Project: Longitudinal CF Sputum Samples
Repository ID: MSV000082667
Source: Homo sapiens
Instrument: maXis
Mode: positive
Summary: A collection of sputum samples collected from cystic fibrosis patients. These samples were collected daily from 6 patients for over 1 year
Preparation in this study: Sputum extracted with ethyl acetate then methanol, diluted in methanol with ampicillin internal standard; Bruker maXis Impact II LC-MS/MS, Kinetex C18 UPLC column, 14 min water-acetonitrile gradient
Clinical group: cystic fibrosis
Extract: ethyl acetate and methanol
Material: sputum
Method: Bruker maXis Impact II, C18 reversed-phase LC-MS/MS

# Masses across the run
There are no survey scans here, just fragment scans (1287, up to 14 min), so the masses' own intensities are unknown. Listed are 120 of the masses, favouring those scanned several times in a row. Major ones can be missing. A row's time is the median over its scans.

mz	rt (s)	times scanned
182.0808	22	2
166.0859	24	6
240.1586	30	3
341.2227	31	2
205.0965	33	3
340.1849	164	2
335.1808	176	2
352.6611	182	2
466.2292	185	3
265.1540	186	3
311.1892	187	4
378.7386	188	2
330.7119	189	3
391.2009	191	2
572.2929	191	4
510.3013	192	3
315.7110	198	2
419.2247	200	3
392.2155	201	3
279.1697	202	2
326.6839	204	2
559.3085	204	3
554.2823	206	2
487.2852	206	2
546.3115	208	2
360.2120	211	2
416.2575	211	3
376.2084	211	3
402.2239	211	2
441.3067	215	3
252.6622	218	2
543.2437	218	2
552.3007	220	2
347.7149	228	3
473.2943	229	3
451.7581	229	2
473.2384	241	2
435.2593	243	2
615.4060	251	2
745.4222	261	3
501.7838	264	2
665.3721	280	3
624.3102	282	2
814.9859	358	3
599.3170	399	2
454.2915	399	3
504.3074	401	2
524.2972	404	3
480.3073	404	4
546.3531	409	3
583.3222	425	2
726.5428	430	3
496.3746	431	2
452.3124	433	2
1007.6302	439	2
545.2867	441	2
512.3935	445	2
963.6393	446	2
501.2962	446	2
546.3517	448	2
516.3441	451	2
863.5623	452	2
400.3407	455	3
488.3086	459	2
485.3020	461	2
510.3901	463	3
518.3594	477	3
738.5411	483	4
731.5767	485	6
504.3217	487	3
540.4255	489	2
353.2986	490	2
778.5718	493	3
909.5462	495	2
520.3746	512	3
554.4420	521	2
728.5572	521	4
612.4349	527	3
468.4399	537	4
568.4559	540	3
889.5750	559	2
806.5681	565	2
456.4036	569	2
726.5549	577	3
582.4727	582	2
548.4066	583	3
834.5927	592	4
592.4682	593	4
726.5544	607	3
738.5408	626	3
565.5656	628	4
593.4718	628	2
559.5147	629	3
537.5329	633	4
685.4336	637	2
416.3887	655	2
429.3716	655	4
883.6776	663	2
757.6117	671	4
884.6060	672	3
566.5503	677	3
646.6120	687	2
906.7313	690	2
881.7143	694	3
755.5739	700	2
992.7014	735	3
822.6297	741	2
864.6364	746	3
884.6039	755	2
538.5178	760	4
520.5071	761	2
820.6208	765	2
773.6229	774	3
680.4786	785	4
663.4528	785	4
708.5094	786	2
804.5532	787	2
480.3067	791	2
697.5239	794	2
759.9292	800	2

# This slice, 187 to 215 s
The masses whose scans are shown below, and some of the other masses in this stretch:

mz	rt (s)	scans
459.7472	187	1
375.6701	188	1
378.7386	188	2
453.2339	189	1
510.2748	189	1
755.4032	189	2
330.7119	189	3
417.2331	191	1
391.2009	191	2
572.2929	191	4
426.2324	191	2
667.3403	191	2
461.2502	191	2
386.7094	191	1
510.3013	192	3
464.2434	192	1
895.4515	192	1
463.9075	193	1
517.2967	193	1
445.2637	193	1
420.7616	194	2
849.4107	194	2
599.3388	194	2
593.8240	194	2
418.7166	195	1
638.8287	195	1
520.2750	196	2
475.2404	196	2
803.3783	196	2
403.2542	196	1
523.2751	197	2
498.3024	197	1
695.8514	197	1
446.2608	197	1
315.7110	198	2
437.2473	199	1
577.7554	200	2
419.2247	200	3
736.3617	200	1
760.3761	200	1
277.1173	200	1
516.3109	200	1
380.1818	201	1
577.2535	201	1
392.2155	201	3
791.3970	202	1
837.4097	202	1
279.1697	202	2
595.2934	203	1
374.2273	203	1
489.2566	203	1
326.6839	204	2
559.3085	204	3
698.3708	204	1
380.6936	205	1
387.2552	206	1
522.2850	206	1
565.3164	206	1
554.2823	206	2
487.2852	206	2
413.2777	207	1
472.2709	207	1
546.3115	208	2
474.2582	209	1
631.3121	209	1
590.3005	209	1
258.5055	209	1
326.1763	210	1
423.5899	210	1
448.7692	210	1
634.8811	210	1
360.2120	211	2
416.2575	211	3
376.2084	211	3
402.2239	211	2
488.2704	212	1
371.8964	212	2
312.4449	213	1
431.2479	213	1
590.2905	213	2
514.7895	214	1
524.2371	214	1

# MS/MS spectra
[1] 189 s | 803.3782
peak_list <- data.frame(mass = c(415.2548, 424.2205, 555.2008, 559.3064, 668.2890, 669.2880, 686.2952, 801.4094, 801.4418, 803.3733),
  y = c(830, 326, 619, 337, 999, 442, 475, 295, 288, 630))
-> No confident formula. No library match.

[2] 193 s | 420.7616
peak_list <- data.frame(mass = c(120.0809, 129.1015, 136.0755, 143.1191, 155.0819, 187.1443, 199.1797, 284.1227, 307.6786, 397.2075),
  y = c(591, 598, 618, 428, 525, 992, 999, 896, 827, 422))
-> By mass alone: 136.0755 C8H10NO+, 129.1015 C6H13N2O+, 120.0809 C8H10N+. Possible markers: 136.0755 (tyrosine immonium), 120.0809 (phenylalanine immonium). No confident formula. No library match.

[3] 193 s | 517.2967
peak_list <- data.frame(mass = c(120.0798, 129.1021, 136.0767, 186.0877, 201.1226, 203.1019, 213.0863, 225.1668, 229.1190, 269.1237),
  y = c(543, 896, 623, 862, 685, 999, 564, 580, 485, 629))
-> C22H41N6O8+; most likely C22H40N6O8 as [M+H]+. No structure assigned. A better scan would help confirm this. (p = 0.82).
Annotated peaks: 120.0798 = C8H10N+ | 129.1021 = C6H13N2O+ | 186.0877 = C7H12N3O3+ | 201.1226 = C9H17N2O3+ | 203.1019 = C8H15N2O4+ | 213.0863 = C9H13N2O4+ | 225.1668 = C6H21N6O3+ | 229.1190 = C11H13N6+ | 269.1237 = C11H17N4O4+

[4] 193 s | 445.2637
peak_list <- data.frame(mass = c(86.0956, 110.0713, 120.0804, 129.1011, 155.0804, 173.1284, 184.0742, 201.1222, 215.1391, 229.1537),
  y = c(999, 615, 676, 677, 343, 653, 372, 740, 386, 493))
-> By mass alone: 173.1284 C8H17N2O2+, 120.0804 C8H10N+, 110.0713 C5H8N3+. Possible markers: 120.0804 (phenylalanine immonium), 110.0713 (histidine immonium). No confident formula. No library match.

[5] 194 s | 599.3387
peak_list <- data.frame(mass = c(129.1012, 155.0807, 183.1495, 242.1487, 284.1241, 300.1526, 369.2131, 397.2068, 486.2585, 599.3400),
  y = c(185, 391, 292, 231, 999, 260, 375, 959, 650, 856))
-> C27H47N6O9+; most likely C27H46N6O9 as [M+H]+. No structure assigned. (p = 0.79).
Annotated peaks: 129.1012 = C6H13N2O+ | 155.0807 = C7H11N2O2+ | 183.1495 = C10H19N2O+ | 242.1487 = C11H20N3O3+ | 284.1241 = C12H18N3O5+ | 369.2131 = C17H29N4O5+ | 397.2068 = C18H29N4O6+ | 486.2585 = C26H36N3O6+ | 599.3400 = C27H47N6O9+ precursor

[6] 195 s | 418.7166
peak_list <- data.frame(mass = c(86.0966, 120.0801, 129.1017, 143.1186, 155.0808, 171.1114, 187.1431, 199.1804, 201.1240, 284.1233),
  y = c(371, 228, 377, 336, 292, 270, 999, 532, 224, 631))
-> By mass alone: 155.0808 C7H11N2O2+, 129.1017 C6H13N2O+, 120.0801 C8H10N+, 86.0966 C5H12N+. Possible markers: 120.0801 (phenylalanine immonium), 86.0966 (leucine or isoleucine immonium). No confident formula. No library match.

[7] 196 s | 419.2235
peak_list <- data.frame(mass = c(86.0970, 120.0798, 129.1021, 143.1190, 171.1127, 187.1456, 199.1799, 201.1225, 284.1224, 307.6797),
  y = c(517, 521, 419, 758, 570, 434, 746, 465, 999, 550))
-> By mass alone: 171.1127 C8H15N2O2+, 129.1021 C6H13N2O+. No confident formula. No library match.

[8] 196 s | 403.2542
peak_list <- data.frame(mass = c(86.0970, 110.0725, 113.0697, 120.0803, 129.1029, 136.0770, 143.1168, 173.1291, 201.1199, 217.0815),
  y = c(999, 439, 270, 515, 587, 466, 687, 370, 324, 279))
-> C18H35N4O6+; most likely C18H34N4O6 as [M+H]+. No structure assigned. A better scan would help confirm this. (p = 0.90).
Annotated peaks: 86.0970 = C5H12N+ | 113.0697 = C5H9N2O+ | 120.0803 = C8H10N+ | 143.1168 = C7H15N2O+ | 217.0815 = C8H13N2O5+

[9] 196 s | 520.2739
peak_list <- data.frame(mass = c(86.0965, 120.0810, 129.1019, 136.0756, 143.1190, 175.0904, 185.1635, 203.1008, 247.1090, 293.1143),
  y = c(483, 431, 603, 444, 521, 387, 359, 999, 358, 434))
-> Best ion formula, uncertain: C25H38N5O7+. A better scan would help confirm this. (p = 0.59).
Annotated peaks: 86.0965 = C5H12N+ | 120.0810 = C8H10N+ | 129.1019 = C6H13N2O+ | 136.0756 = C8H10NO+ | 185.1635 = C10H21N2O+ | 247.1090 = C16H13N3+•

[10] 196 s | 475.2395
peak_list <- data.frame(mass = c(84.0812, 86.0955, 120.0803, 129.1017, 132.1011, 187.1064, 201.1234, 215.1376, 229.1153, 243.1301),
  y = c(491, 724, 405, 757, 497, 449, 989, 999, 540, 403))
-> By mass alone: 129.1017 C6H13N2O+, 120.0803 C8H10N+. Possible markers: 120.0803 (phenylalanine immonium). No confident formula. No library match.

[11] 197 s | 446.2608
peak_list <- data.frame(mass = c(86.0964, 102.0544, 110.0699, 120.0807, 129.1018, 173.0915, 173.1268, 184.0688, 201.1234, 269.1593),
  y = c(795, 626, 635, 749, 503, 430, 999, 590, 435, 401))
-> By mass alone: 173.0915 C7H13N2O3+, 129.1018 C6H13N2O+, 120.0807 C8H10N+, 102.0544 C4H8NO2+, 86.0964 C5H12N+. Possible markers: 120.0807 (phenylalanine immonium), 86.0964 (leucine or isoleucine immonium). No confident formula. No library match.

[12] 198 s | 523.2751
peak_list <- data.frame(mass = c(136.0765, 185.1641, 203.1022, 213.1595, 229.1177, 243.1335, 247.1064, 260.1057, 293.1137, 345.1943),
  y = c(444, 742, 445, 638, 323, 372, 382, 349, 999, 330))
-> C25H39N4O8+; most likely C25H38N4O8 as [M+H]+. No structure assigned. (p = 0.95).
Annotated peaks: 185.1641 = C10H21N2O+ | 203.1022 = C8H15N2O4+ | 213.1595 = C11H21N2O2+ | 229.1177 = C10H17N2O4+ | 243.1335 = C11H19N2O4+ | 247.1064 = C13H15N2O3+ | 260.1057 = C18H14NO+ | 345.1943 = C23H25N2O+

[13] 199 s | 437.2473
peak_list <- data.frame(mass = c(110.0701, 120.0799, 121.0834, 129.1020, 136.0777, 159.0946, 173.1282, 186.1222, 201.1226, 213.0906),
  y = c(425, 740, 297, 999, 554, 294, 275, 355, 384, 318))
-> By mass alone: 173.1282 C8H17N2O2+, 129.1020 C6H13N2O+. No confident formula. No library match.

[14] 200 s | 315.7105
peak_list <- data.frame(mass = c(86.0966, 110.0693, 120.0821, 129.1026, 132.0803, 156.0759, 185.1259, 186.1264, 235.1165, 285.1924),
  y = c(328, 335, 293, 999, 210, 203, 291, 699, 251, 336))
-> By mass alone: 86.0966 C5H12N+. Possible markers: 86.0966 (leucine or isoleucine immonium). No confident formula. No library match.

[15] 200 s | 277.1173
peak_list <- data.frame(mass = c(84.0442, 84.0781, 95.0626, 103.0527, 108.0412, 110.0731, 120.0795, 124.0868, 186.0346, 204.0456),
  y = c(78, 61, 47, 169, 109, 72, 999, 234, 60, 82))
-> Best ion formula, uncertain: C14H17N2O4+.

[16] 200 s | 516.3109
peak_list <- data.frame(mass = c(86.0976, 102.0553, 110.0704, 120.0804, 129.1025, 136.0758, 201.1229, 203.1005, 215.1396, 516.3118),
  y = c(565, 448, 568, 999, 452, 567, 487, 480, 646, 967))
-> By mass alone: 136.0758 C8H10NO+, 120.0804 C8H10N+. Possible markers: 136.0758 (tyrosine immonium), 120.0804 (phenylalanine immonium). No confident formula. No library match.

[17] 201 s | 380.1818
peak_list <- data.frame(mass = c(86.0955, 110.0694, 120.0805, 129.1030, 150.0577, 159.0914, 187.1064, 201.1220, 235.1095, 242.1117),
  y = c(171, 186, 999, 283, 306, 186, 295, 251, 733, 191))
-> C18H26N3O6+; most likely C18H25N3O6 as [M+H]+. No structure assigned. A better scan would help confirm this. (p = 0.72).
Annotated peaks: 86.0955 = C5H12N+ | 120.0805 = C8H10N+ | 159.0914 = C10H11N2+ | 187.1064 = C8H15N2O3+ | 201.1220 = C9H17N2O3+ | 235.1095 = C15H13N3+•
Possible structures for C18H25N3O6 [M+H]+ (probability): Asp-Phe-Val, CC(C)C(NC(=O)C(Cc1ccccc1)NC(=O)C(N)CC(=O)O)C(=O)O, p=0.43 | none of these, p=0.57

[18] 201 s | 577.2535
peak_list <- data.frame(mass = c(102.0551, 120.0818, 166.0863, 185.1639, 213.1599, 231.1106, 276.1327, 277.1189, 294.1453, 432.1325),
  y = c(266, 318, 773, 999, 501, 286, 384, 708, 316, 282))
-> By mass alone: 166.0863 C9H12NO2+, 102.0551 C4H8NO2+. No confident formula. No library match.

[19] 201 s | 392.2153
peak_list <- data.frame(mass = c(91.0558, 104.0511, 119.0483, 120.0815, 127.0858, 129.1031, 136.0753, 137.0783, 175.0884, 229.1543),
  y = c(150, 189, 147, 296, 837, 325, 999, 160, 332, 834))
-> Best ion formula, uncertain: C20H30N3O5+. A better scan would help confirm this. (p = 0.66).
Annotated peaks: 119.0483 = C8H7O+ | 127.0858 = C6H11N2O+ | 136.0753 = C8H10NO+ | 229.1543 = C11H21N2O3+

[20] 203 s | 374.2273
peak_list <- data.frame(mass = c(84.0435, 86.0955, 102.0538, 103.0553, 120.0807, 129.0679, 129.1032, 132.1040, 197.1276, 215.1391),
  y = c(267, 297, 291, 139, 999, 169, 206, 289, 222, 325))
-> Best ion formula, uncertain: C17H32N3O6+. (p = 0.55).
Annotated peaks: 84.0435 = C4H6NO+ | 86.0955 = C5H12N+ | 102.0538 = C4H8NO2+ | 120.0807 = C8H10N+ | 197.1276 = C10H17N2O2+ | 215.1391 = C10H19N2O3+
Possible structures for C17H31N3O6 [M+H]+ (probability): Glu-Ile-Leu, CCC(C)C(NC(=O)C(N)CCC(=O)O)C(=O)NC(CC(C)C)C(=O)O, p=0.08 | Leu-Glu-Leu, CC(C)CC(N)C(=O)NC(CCC(=O)O)C(=O)NC(CC(C)C)C(=O)O, p=0.06 | Ile-Glu-Ile, CCC(C)C(N)C(=O)NC(CCC(=O)O)C(=O)NC(C(=O)O)C(C)CC, p=0.04 | Leu-Glu-Ile, CCC(C)C(NC(=O)C(CCC(=O)O)NC(=O)C(N)CC(C)C)C(=O)O, p=0.04 | none of these, p=0.78

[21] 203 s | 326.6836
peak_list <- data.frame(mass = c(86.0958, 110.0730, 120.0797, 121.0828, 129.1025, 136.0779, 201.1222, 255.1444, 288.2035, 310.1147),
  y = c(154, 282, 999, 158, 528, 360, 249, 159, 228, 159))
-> By mass alone: 86.0958 C5H12N+. Possible markers: 86.0958 (leucine or isoleucine immonium). No confident formula. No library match.

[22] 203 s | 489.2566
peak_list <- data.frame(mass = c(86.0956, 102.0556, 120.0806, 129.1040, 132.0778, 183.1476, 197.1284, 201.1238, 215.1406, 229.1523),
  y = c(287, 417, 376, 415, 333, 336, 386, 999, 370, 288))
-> By mass alone: 120.0806 C8H10N+. Possible markers: 120.0806 (phenylalanine immonium). No confident formula. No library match.

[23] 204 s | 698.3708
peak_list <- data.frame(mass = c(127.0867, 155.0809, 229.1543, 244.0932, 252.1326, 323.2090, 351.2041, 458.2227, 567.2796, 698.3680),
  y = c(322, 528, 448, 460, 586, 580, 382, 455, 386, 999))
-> C31H52N7O11+; most likely C31H51N7O11 as [M+H]+. No structure assigned. (p = 0.70).
Annotated peaks: 127.0867 = C6H11N2O+ | 155.0809 = C7H11N2O2+ | 229.1543 = C11H21N2O3+ | 252.1326 = C10H16N6O2+• | 458.2227 = C19H32N5O8+ | 698.3680 = C31H52N7O11+ precursor

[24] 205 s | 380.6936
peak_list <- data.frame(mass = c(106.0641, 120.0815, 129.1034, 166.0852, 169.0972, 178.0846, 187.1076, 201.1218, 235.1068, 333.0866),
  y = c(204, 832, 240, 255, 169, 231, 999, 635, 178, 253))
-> By mass alone: 169.0972 C8H13N2O2+. No confident formula. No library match.

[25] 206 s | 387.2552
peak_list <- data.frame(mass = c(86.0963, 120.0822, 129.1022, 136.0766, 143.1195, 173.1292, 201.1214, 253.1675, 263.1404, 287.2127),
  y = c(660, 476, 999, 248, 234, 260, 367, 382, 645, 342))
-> By mass alone: 129.1022 C6H13N2O+, 86.0963 C5H12N+. Possible markers: 86.0963 (leucine or isoleucine immonium). No confident formula. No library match.

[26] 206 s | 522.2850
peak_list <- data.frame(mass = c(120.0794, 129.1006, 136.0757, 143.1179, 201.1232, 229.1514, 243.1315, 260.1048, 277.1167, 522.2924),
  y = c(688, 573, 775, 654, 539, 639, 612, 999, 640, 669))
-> By mass alone: 143.1179 C7H15N2O+, 136.0757 C8H10NO+. Possible markers: 136.0757 (tyrosine immonium). No confident formula. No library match.

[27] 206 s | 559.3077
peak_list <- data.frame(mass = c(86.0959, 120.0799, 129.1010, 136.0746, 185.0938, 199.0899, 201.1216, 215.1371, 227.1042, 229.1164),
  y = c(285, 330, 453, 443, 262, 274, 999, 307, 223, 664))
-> Best ion formula, uncertain: C24H43N6O9+. A better scan would help confirm this. (p = 0.72).
Annotated peaks: 86.0959 = C5H12N+ | 120.0799 = C8H10N+ | 129.1010 = C6H13N2O+ | 136.0746 = C8H10NO+ | 185.0938 = C11H11N3+• | 227.1042 = C11H11N6+ | 229.1164 = C8H15N5O3+•

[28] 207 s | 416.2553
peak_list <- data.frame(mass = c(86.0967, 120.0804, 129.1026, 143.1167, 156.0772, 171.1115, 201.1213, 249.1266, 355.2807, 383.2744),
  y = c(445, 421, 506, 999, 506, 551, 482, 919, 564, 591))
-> By mass alone: 120.0804 C8H10N+. Possible markers: 120.0804 (phenylalanine immonium). No confident formula. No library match.

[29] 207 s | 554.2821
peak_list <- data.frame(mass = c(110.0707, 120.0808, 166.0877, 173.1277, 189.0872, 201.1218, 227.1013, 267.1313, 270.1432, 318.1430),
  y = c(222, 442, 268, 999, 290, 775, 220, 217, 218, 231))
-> C25H40N5O9+; most likely C25H39N5O9 as [M+H]+. No structure assigned. (p = 0.81).
Annotated peaks: 110.0707 = C5H8N3+ | 120.0808 = C8H10N+ | 173.1277 = C8H17N2O2+ | 189.0872 = C7H13N2O4+ | 227.1013 = C10H15N2O4+
Possible structures for C25H39N5O9 [M+H]+ (probability): CC(C)CC(NC(=O)C(N)CO)C(=O)NC(CO)C(=O)NC(C(=O)NC(Cc1ccccc1)C(=O)O)C(C)O (in silico), p=0.07 | CCC(C)C(NC(=O)C(N)CO)C(=O)NC(CO)C(=O)NC(C(=O)NC(Cc1ccccc1)C(=O)O)C(C)O (in silico), p=0.04 | none of these, p=0.89

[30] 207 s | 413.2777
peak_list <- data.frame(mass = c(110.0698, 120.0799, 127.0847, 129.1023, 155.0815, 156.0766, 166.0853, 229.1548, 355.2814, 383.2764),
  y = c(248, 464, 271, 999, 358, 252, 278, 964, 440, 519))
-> By mass alone: 156.0766 C6H10N3O2+, 155.0815 C7H11N2O2+, 129.1023 C6H13N2O+. No confident formula. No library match.

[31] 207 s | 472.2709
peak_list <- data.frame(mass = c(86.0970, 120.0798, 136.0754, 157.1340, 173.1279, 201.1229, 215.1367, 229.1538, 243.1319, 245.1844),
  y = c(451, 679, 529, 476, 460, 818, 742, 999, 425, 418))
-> By mass alone: 173.1279 C8H17N2O2+, 136.0754 C8H10NO+. Possible markers: 136.0754 (tyrosine immonium). No confident formula. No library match.

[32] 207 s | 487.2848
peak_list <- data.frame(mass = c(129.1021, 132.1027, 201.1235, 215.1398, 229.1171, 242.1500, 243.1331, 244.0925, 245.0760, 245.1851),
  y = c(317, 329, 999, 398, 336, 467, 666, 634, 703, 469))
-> By mass alone: 129.1021 C6H13N2O+. No confident formula. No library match.

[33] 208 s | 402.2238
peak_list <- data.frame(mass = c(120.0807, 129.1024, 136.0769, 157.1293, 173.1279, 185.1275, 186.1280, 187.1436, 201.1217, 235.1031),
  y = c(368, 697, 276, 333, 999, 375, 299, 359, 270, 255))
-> Best ion formula, uncertain: C18H32N3O7+. A better scan would help confirm this.

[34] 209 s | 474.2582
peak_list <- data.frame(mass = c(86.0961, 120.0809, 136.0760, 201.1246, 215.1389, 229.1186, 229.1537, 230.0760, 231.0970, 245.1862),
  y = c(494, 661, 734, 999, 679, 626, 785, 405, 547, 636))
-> Best ion formula, uncertain: C25H36N3O6+. This spectrum alone may not be enough to confirm it. (p = 0.67).
Annotated peaks: 86.0961 = C5H12N+ | 120.0809 = C8H10N+ | 136.0760 = C8H10NO+ | 201.1246 = C12H15N3+• | 215.1389 = C10H19N2O3+ | 229.1186 = C10H17N2O4+ | 229.1537 = C11H21N2O3+ | 230.0760 = C8H12N3O5+ | 231.0970 = C9H15N2O5+ | 245.1862 = C12H25N2O3+

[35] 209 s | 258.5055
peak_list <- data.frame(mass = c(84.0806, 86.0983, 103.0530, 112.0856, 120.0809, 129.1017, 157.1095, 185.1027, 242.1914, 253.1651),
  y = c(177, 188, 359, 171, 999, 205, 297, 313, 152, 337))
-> No confident formula. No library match.

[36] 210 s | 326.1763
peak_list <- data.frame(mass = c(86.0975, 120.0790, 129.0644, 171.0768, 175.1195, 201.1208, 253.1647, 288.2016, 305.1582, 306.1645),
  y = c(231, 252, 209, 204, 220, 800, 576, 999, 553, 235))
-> No confident formula. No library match.

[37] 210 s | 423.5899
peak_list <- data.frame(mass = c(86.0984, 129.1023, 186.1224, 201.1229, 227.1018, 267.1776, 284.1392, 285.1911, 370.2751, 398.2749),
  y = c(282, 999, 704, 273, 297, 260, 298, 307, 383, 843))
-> By mass alone: 129.1023 C6H13N2O+. No confident formula. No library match.

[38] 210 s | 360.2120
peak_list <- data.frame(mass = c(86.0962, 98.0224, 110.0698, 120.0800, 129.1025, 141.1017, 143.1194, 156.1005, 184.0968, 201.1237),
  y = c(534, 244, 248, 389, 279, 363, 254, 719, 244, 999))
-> C16H30N3O6+; most likely C16H29N3O6 as [M+H]+. No structure assigned. A better scan would help confirm this. (p = 0.74).
Annotated peaks: 86.0962 = C5H12N+ | 98.0224 = C4H4NO2+ | 120.0800 = C8H10N+ | 129.1025 = C6H13N2O+ | 141.1017 = C7H13N2O+ | 184.0968 = C9H14NO3+ | 201.1237 = C9H17N2O3+
Possible structures for C16H29N3O6 [M+H]+ (probability): Asp-Ile-Ile, CCC(C)C(NC(=O)C(NC(=O)C(N)CC(=O)O)C(C)CC)C(=O)O, p=0.07 | Asp-Leu-Leu, CC(C)CC(NC(=O)C(CC(C)C)NC(=O)C(N)CC(=O)O)C(=O)O, p=0.07 | Asp-Ile-Leu, CCC(C)C(NC(=O)C(N)CC(=O)O)C(=O)NC(CC(C)C)C(=O)O, p=0.07 | Leu-Asp-Leu, CC(C)CC(N)C(=O)NC(CC(=O)O)C(=O)NC(CC(C)C)C(=O)O, p=0.05 | Asp-Leu-Ile, CCC(C)C(NC(=O)C(CC(C)C)NC(=O)C(N)CC(=O)O)C(=O)O, p=0.04 | none of these, p=0.70

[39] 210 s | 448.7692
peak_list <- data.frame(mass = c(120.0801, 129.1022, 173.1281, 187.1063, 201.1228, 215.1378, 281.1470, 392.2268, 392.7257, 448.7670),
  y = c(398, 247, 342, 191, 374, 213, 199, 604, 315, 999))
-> By mass alone: 173.1281 C8H17N2O2+, 129.1022 C6H13N2O+, 120.0801 C8H10N+. Possible markers: 120.0801 (phenylalanine immonium). No confident formula. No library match.

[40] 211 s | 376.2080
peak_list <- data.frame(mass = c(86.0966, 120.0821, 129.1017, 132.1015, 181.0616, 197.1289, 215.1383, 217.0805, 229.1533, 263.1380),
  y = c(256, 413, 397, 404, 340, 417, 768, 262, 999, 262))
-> By mass alone: 132.1015 C6H14NO2+, 129.1017 C6H13N2O+, 86.0966 C5H12N+. Possible markers: 86.0966 (leucine or isoleucine immonium). No confident formula. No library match.

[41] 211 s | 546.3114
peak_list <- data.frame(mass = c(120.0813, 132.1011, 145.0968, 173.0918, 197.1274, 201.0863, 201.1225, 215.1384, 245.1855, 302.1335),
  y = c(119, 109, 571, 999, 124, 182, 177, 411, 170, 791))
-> Best ion formula, uncertain: C24H44N5O9+. (p = 0.65).
Annotated peaks: 120.0813 = C8H10N+ | 132.1011 = C6H14NO2+ | 145.0968 = C6H13N2O2+ | 173.0918 = C7H13N2O3+ | 197.1274 = C10H17N2O2+ | 201.0863 = C8H13N2O4+ | 201.1225 = C9H17N2O3+ | 215.1384 = C10H19N2O3+ | 245.1855 = C12H25N2O3+ | 302.1335 = C12H20N3O6+

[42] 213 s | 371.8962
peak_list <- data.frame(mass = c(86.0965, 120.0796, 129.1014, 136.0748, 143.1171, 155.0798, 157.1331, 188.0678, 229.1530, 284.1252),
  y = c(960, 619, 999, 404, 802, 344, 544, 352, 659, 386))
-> By mass alone: 157.1331 C8H17N2O+, 143.1171 C7H15N2O+, 86.0965 C5H12N+. Possible markers: 86.0965 (leucine or isoleucine immonium). No confident formula. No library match.

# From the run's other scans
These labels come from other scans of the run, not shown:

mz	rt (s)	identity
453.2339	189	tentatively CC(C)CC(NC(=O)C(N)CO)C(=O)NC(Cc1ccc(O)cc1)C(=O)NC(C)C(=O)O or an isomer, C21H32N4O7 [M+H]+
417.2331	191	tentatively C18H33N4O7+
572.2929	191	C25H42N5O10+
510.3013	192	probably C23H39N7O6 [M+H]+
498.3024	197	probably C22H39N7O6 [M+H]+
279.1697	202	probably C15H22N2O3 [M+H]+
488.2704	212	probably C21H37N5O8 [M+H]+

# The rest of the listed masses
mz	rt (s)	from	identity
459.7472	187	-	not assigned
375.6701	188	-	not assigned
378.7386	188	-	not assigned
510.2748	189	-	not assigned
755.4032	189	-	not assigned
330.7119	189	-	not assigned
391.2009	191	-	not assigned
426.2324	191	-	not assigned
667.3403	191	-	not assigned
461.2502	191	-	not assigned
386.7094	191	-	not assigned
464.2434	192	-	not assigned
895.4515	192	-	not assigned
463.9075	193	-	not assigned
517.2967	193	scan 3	probably C22H40N6O8 [M+H]+
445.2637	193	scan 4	not assigned
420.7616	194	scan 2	not assigned
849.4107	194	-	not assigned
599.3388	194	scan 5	probably C27H46N6O9 [M+H]+
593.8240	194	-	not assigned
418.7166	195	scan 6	not assigned
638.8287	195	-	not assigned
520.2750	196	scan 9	tentatively C25H38N5O7+
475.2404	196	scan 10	not assigned
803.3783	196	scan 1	not assigned
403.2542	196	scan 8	probably C18H34N4O6 [M+H]+
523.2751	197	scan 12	probably C25H38N4O8 [M+H]+
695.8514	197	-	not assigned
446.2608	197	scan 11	not assigned
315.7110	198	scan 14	not assigned
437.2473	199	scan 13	not assigned
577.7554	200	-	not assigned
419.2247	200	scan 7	not assigned
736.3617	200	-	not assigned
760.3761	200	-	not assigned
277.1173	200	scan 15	tentatively C14H17N2O4+
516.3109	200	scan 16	not assigned
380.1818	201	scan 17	probably C18H25N3O6 [M+H]+
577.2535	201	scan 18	not assigned
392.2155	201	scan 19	tentatively C20H30N3O5+
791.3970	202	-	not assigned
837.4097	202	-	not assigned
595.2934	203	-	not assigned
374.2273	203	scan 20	tentatively C17H32N3O6+
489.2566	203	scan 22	not assigned
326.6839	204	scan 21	not assigned
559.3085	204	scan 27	tentatively C24H43N6O9+
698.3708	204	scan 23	probably C31H51N7O11 [M+H]+
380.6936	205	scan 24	not assigned
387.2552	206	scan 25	not assigned
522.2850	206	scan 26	not assigned
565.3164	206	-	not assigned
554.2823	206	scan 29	probably C25H39N5O9 [M+H]+
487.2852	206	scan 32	not assigned
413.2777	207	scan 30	not assigned
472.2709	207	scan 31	not assigned
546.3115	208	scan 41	tentatively C24H44N5O9+
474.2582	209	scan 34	tentatively C25H36N3O6+
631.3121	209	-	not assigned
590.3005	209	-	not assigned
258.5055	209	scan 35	not assigned
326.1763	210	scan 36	not assigned
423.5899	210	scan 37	not assigned
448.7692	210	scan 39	not assigned
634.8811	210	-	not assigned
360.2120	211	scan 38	probably C16H29N3O6 [M+H]+
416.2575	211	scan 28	not assigned
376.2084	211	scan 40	not assigned
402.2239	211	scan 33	tentatively C18H32N3O7+
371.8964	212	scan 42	not assigned
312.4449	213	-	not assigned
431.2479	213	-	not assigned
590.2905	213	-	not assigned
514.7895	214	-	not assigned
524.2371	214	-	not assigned